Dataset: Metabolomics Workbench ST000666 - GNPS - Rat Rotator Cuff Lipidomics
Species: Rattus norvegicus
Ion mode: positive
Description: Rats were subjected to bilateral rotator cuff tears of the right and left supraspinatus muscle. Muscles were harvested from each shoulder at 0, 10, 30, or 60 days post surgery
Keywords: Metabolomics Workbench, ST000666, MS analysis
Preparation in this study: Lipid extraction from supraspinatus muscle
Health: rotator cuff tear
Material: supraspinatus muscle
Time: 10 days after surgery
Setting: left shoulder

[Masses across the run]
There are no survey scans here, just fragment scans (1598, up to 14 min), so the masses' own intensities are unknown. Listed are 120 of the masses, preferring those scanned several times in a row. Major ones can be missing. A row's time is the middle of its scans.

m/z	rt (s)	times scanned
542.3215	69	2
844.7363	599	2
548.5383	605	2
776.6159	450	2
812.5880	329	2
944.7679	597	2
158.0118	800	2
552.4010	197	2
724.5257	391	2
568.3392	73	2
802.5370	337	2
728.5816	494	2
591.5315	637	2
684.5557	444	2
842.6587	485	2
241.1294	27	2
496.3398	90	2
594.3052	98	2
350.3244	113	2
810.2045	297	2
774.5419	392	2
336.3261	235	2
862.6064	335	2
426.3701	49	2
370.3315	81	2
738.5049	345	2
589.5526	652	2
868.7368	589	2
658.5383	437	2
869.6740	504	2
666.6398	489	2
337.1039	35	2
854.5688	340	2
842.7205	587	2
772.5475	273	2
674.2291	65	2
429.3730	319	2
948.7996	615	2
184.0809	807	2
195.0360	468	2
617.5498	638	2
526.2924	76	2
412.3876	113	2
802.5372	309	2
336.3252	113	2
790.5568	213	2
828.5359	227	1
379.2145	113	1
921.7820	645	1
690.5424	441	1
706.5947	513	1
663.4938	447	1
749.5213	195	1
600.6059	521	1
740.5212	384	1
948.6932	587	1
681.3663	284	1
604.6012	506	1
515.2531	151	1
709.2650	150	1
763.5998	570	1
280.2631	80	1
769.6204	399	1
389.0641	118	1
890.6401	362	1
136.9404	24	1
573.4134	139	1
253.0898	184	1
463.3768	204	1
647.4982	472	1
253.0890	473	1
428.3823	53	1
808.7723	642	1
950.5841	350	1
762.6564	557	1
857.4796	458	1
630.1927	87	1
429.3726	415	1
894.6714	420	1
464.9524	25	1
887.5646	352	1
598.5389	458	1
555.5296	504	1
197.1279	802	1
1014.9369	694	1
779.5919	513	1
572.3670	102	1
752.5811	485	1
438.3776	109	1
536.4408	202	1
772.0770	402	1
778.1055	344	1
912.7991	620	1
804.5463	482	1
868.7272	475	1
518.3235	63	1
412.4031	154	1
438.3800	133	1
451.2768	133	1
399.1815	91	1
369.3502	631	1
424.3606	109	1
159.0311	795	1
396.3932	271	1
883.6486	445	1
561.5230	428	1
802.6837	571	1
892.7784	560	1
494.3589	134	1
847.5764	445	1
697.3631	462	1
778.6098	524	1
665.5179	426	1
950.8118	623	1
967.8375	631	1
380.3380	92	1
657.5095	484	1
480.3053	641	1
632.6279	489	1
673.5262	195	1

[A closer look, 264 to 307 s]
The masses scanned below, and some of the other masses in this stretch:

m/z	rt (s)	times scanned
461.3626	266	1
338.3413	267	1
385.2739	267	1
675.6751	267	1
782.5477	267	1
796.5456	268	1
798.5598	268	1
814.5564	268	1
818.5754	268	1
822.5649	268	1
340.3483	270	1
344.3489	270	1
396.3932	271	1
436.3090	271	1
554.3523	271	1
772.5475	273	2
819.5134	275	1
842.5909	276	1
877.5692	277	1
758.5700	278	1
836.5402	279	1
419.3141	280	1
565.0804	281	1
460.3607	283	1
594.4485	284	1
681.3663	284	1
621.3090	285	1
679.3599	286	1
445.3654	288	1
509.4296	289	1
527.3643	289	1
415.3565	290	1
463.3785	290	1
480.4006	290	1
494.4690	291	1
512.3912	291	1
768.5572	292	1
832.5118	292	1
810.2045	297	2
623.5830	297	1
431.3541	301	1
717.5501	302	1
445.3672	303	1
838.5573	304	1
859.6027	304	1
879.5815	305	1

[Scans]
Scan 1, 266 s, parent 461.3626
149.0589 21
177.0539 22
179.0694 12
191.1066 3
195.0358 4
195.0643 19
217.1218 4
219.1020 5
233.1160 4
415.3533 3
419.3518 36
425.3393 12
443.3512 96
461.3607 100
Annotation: Composition C29H49O4+; not identified further. Estimated probability 0.99. Likely class: Prenol lipids.
Peak formulas, by exact mass:
  149.0589 = C9H9O2+
  177.0539 = C10H9O3+
  179.0694 = C10H11O3+
  195.0643 = C10H11O4+
  217.1218 = C14H17O2+
  219.1020 = C13H15O3+
  419.3518 = C27H47O3+ loss of C2H2O
  443.3512 = C29H47O3+ loss of H2O
  461.3607 = precursor

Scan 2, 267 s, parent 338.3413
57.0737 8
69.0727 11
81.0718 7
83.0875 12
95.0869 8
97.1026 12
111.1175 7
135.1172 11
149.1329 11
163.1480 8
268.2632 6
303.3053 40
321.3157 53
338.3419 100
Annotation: A weak lead: FA 22:1 amide, C22H43NO, [M+H]+. Estimated probability 0.51.
Peak formulas, by exact mass:
  111.1175 = C8H15+
  135.1172 = C10H15+
  149.1329 = C11H17+
  163.1480 = C12H19+
  268.2632 = C17H34NO+ loss of C5H10
  303.3053 = C22H39+ loss of H2O + NH3
  321.3157 = C22H41O+ loss of NH3
  338.3419 = precursor

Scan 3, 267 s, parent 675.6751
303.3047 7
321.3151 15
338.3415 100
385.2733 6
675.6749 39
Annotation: Appears at about the same time as scan 2, and the two masses fit one molecule, C22H43NO, as [M+H]+ there and [2M+H]+ here. So this ion is probably C44H87N2O2+.
Peak formulas, by exact mass:
  303.3047 = C22H39+
  321.3151 = C22H41O+
  338.3415 = C22H44NO+
  675.6749 = precursor

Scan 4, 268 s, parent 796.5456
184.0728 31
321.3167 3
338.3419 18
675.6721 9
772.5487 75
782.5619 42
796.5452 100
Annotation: Ion formula probably C44H79NO9P+.

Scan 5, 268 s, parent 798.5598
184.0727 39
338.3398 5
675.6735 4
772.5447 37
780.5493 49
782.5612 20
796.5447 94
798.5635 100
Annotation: Ion formula probably C44H81NO9P+. This scan alone may not settle the call.

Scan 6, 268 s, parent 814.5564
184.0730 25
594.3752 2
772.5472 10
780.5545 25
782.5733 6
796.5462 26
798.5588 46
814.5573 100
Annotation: Ion formula probably C44H81NO10P+.

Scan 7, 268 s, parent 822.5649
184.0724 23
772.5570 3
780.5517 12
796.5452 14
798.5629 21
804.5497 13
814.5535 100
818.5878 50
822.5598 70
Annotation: Ion formula probably C46H81NO9P+. This scan alone may not settle the call.

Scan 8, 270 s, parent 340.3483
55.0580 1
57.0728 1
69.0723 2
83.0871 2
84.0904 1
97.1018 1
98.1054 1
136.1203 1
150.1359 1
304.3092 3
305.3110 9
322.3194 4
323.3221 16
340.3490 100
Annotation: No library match. No confident formula. Precursor loses NH3 to 323.3221. Small ions: 97.1018 C7H13+.

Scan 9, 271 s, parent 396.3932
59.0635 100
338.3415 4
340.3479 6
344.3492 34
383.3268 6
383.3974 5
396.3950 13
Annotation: Ion formula probably C24H50N3O+. This ion alone may not settle the call. Some main peaks are unassigned, so the spectrum may be mixed.

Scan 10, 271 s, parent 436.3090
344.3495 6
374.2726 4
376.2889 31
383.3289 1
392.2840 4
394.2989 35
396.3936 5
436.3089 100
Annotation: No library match. Candidate ion formulas, none certain: C22H46NO5S+ 0.15. Precursor loses C2H2O to 394.2989, C2H4O2 to 376.2889.

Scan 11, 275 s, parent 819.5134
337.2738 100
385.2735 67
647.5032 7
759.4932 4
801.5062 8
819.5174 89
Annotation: Ion formula probably C46H76O10P+.
Peak formulas, by exact mass:
  337.2738 = C21H37O3+
  759.4932 = C44H72O8P+ loss of C2H4O2
  801.5062 = C46H74O9P+ loss of H2O
  819.5174 = precursor

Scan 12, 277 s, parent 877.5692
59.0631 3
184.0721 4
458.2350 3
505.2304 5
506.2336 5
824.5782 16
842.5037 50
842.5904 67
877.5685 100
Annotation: Ion formula probably C48H82N2O10P+. This ion alone may not settle the call. Some main peaks are unassigned, so the spectrum may be mixed.

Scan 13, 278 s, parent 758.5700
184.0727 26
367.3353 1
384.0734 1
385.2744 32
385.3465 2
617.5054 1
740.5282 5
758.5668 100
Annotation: Fragments are those of a phosphatidylcholine. Mass fits PC 34:2, C42H80NO8P, as [M+H]+.
Peak formulas, by exact mass:
  184.0727 = C5H15NO4P+
  367.3353 = C27H43+
  385.2744 = C25H37O3+
  385.3465 = C27H45O+
  617.5054 = C39H70O3P+
  758.5668 = precursor

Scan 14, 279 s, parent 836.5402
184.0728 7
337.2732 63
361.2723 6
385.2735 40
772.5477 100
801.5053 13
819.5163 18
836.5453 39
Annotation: Composition C46H79NO10P+; not identified further. Estimated probability 0.96. Likely class: Glycerophospholipids. This scan alone may not settle the call.
Peak formulas, by exact mass:
  184.0728 = C5H15NO4P+
  337.2732 = C21H37O3+
  361.2723 = C23H37O3+
  801.5053 = C46H74O9P+ loss of H2O + NH3
  819.5163 = C46H76O10P+ loss of NH3
  836.5453 = precursor

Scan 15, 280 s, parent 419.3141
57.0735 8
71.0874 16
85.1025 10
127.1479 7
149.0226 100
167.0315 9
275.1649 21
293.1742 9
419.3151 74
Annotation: Composition C26H43O4+; not identified further. Estimated probability 0.97. Likely class: Benzene and substituted derivatives. This scan alone may not settle the call.
Peak formulas, by exact mass:
  127.1479 = C9H19+
  149.0226 = C8H5O3+
  275.1649 = C17H23O3+
  293.1742 = C17H25O4+
  419.3151 = precursor
Candidates for C26H42O4 [M+H]+, with the chance of each:
  0.25 Diisononyl phthalate, CC(C)CCCCCCOC(=O)c1ccccc1C(=O)OCCCCCCC(C)C
  0.04 bis(3,4,4-trimethylhexyl) benzene-1,2-dicarboxylate, CCC(C)(C)C(C)CCOC(=O)c1ccccc1C(=O)OCCC(C)C(C)(C)CC
  0.04 bis(4,5-dimethylheptyl) benzene-1,2-dicarboxylate, CCC(C)C(C)CCCOC(=O)c1ccccc1C(=O)OCCCC(C)C(C)CC
  0.67 none of these

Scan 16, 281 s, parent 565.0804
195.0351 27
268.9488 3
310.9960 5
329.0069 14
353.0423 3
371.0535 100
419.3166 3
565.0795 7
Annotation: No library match. Candidate ion formulas, none certain: C16H27N2O16P2+ 0.21.

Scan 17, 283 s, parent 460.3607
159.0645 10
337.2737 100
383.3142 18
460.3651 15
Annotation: Ion formula probably C25H50NO6+. Some main peaks are unassigned, so the spectrum may be mixed.

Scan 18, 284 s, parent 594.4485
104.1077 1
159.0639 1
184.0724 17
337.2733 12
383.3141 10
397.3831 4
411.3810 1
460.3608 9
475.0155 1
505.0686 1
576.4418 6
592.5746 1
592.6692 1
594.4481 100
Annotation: Lipid: LPC 23:0 (C31H64NO7P, [M+H]+).
Peak formulas, by exact mass:
  104.1077 = C5H14NO+
  184.0724 = C5H15NO4P+
  383.3141 = C23H43O4+
  397.3831 = C29H49+
  576.4418 = C31H63NO6P+ loss of H2O
  594.4481 = precursor

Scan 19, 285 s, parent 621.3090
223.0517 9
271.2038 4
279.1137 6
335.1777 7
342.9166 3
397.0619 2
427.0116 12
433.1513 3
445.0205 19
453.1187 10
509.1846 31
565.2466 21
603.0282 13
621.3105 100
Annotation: C33H51O7P2+; most likely C33H50O7P2 as [M+H]+. No structure assigned. This scan alone may not settle the call. Estimated probability 0.89.
Peak formulas, by exact mass:
  223.0517 = C11H12O3P+
  279.1137 = C15H20O3P+
  335.1777 = C19H28O3P+
  397.0619 = C17H19O7P2+
  509.1846 = C25H35O7P2+
  565.2466 = C29H43O7P2+ loss of C4H8
  621.3105 = precursor
Candidates for C33H50O7P2 [M+H]+, with the chance of each:
  0.29 CC(C)(C)c1ccc(OP2OCC3(CO2)COP(=O)(Oc2ccc(C(C)(C)C)cc2C(C)(C)C)OC3)c(C(C)(C)C)c1
  0.03 CC(C)(C)c1ccc(OP2(=O)OCC3(CO2)COP(=O)(c2ccc(C(C)(C)C)cc2C(C)(C)C)OC3)c(C(C)(C)C)c1 (in silico)
  0.68 none of these

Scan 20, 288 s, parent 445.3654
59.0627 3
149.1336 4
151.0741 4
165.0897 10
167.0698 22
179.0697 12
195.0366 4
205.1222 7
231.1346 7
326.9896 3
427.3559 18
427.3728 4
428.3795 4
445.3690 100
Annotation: Ion formula probably C29H49O3+. Estimated probability 0.83. Likely class: Prenol lipids.
Peak formulas, by exact mass:
  167.0698 = C9H11O3+
  179.0697 = C10H11O3+
  205.1222 = C13H17O2+
  427.3559 = C29H47O2+ loss of H2O
  445.3690 = precursor
Candidates for C29H48O3 [M+H]+, with the chance of each:
  0.21 CC(=O)Oc1cc(C)c2c(c1)CCC(C)(CCCC(C)CCCC(C)CCCC(C)C)O2
  0.04 Cc1c(C)c2c(c(C)c1O)CC(=O)C(C)(CCCC(C)CCCC(C)CCCC(C)C)O2
  0.04 Cc1c(C)c2c(c(C=O)c1O)CCC(C)(CCCC(C)CCCC(C)CCCC(C)C)O2
  0.71 none of these

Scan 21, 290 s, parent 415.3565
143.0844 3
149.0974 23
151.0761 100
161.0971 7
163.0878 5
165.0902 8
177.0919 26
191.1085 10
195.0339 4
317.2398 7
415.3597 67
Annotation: Ion formula probably C28H47O2+. This scan alone may not settle the call. Estimated probability 0.81.
Peak formulas, by exact mass:
  151.0761 = C9H11O2+
  161.0971 = C11H13O+
  165.0902 = C10H13O2+
  177.0919 = C11H13O2+
  415.3597 = precursor
Candidates for C28H46O2 [M+H]+, with the chance of each:
  0.07 CC(C)=CCCC(C)CCCC(C)CCC1(C)CCc2c(C)c(O)c(C)c(C)c2O1
  0.07 CC(=CCCC(C)CCCC1(C)CCc2cc(O)c(C)c(C)c2O1)CCCC(C)C
  0.07 CC(C)=CCCC(C)CCCC(C)CCCC1(C)CCc2cc(O)c(C)c(C)c2O1
  0.06 CC(=CCCC(C)CCCC1(C)CCc2c(C)c(O)cc(C)c2O1)CCCC(C)C
  0.06 CC(C)=CCCC(C)CCCC(C)CCCC1(C)CCc2c(C)c(O)cc(C)c2O1
  0.67 none of these

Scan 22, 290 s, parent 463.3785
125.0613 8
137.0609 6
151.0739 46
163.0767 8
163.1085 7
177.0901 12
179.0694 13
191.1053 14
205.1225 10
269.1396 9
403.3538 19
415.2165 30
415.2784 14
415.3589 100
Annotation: Ion formula probably C29H51O4+. This scan alone may not settle the call. Estimated probability 0.85.
Peak formulas, by exact mass:
  177.0901 = C11H13O2+
  179.0694 = C10H11O3+
  205.1225 = C13H17O2+
  415.3589 = C28H47O2+ loss of CH4O2
Candidates for C29H50O4 [M+H]+, with the chance of each:
  0.13 Alpha-Tocospiro A, CC(=O)C1(O)C(C)=C(C)C(=O)C12CCC(C)(CCCC(C)CCCC(C)CCCC(C)C)O2
  0.05 CC(C)C(C)C(C)CC(C)(O)C1=CCC2C3CC(O)C4(O)CC(O)CCC4(C)C3CCC12C
  0.04 CC(=O)C12OC(C)(CCCC(C)CCCC(C)CCCC(C)C)CCC1(O)C(=O)C(C)=C2C
  0.78 none of these

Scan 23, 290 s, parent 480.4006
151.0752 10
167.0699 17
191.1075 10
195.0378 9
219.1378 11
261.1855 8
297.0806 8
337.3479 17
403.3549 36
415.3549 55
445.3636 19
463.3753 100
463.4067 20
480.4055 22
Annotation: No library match. Candidate ion formulas, none certain: C27H55NNaO4+ 0.10. Precursor loses NH3 to 463.3753, H2O + NH3 to 445.3636.

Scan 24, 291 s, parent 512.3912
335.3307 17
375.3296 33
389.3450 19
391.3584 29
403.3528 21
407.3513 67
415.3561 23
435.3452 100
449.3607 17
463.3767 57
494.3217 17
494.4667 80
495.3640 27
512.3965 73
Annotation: C29H54NO6+; most likely C29H50O6 as [M+NH4]+. No structure assigned. This scan alone may not settle the call. Estimated probability 0.86.
Peak formulas, by exact mass:
  335.3307 = C23H43O+
  391.3584 = C26H47O2+
  407.3513 = C26H47O3+
  415.3561 = C28H47O2+
  435.3452 = C27H47O4+ loss of C2H7NO2
  449.3607 = C28H49O4+ loss of CH5NO2
  512.3965 = precursor

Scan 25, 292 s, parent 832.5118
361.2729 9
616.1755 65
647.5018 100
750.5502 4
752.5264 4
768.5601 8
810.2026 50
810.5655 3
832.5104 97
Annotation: [M+H]+ of PS 40:8, C46H74NO10P (rule-based lipid annotation). Only the total of carbons and double bonds is known.
Peak formulas, by exact mass:
  361.2729 = C23H37O3+
  832.5104 = precursor

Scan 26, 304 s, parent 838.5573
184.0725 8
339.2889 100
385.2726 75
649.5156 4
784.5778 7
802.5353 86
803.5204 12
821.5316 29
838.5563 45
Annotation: Lipid PS 40:5 (C46H80NO10P, [M+H]+); chains and positions are not fixed. Estimated probability 0.92.
Peak formulas, by exact mass:
  184.0725 = C5H15NO4P+
  339.2889 = C21H39O3+
  802.5353 = C46H77NO8P+ loss of 2 H2O
  803.5204 = C46H76O9P+ loss of H2O + NH3
  821.5316 = C46H78O10P+ loss of NH3
  838.5563 = precursor

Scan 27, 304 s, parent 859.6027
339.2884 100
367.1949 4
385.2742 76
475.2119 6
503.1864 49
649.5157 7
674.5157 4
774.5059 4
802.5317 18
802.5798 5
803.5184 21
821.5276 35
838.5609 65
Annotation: Likely the lipid PI O-38:2 (C47H89O12P, [M+H-H2O]+). Estimated probability 0.76.
Peak formulas, by exact mass:
  339.2884 = C21H39O3+
  385.2742 = C25H37O3+
  475.2119 = C22H36O9P+
  649.5157 = C36H74O7P+
  802.5317 = C43H79O11P+•

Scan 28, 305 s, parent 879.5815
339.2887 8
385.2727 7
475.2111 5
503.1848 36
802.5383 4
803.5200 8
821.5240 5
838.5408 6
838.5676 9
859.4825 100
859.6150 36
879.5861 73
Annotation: Ion formula probably C48H84N2O10P+. This ion alone may not settle the call. Some main peaks are unassigned, so the spectrum may be mixed.

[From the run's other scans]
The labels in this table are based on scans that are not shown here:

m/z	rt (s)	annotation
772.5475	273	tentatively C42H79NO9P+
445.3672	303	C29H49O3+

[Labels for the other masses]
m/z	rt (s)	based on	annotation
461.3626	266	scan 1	C29H49O4+
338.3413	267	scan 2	tentatively FA 22:1 amide, C22H43NO [M+H]+, usually a lab contaminant
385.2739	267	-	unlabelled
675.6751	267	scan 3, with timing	probably [2M+H]+ of the molecule that gives 338.3413 (tentatively FA 22:1 amide), usually a lab contaminant
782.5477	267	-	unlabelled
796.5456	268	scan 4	tentatively C44H79NO9P+
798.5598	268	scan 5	tentatively C44H81NO9P+
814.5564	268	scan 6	tentatively C44H81NO10P+
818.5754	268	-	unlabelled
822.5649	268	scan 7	tentatively C46H81NO9P+
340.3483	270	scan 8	unlabelled
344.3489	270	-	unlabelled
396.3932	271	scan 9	tentatively C24H50N3O+ (the spectrum may be mixed)
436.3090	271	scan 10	unlabelled
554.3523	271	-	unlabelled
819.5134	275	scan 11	tentatively C46H76O10P+
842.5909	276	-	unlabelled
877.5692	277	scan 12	tentatively C48H82N2O10P+ (the spectrum may be mixed)
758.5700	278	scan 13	PC 34:2, C42H80NO8P [M+H]+
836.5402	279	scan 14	probably C46H79NO10P+
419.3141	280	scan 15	probably C26H43O4+
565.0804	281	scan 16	unlabelled
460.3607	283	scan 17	tentatively C25H50NO6+ (the spectrum may be mixed)
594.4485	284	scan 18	LPC 23:0, C31H64NO7P [M+H]+
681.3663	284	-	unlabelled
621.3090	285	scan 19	probably C33H50O7P2 [M+H]+
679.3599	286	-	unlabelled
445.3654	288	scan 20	tentatively C29H49O3+
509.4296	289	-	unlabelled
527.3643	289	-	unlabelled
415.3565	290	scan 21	tentatively C28H47O2+
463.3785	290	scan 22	tentatively C29H51O4+
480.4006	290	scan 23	unlabelled
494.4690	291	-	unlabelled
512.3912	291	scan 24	probably C29H50O6 [M+NH4]+
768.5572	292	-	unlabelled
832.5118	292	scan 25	PS 40:8, C46H74NO10P [M+H]+
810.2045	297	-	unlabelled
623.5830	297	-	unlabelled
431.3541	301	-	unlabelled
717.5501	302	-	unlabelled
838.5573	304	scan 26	PS 40:5, C46H80NO10P [M+H]+
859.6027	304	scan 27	likely PI O-38:2, C47H89O12P [M+H-H2O]+
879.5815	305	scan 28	tentatively C48H84N2O10P+ (the spectrum may be mixed)

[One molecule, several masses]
- At 267 s, 2 masses probably come from one molecule, tentatively FA 22:1 amide (C22H43NO), usually a lab contaminant: 338.3413 [M+H]+ and 675.6751 [2M+H]+.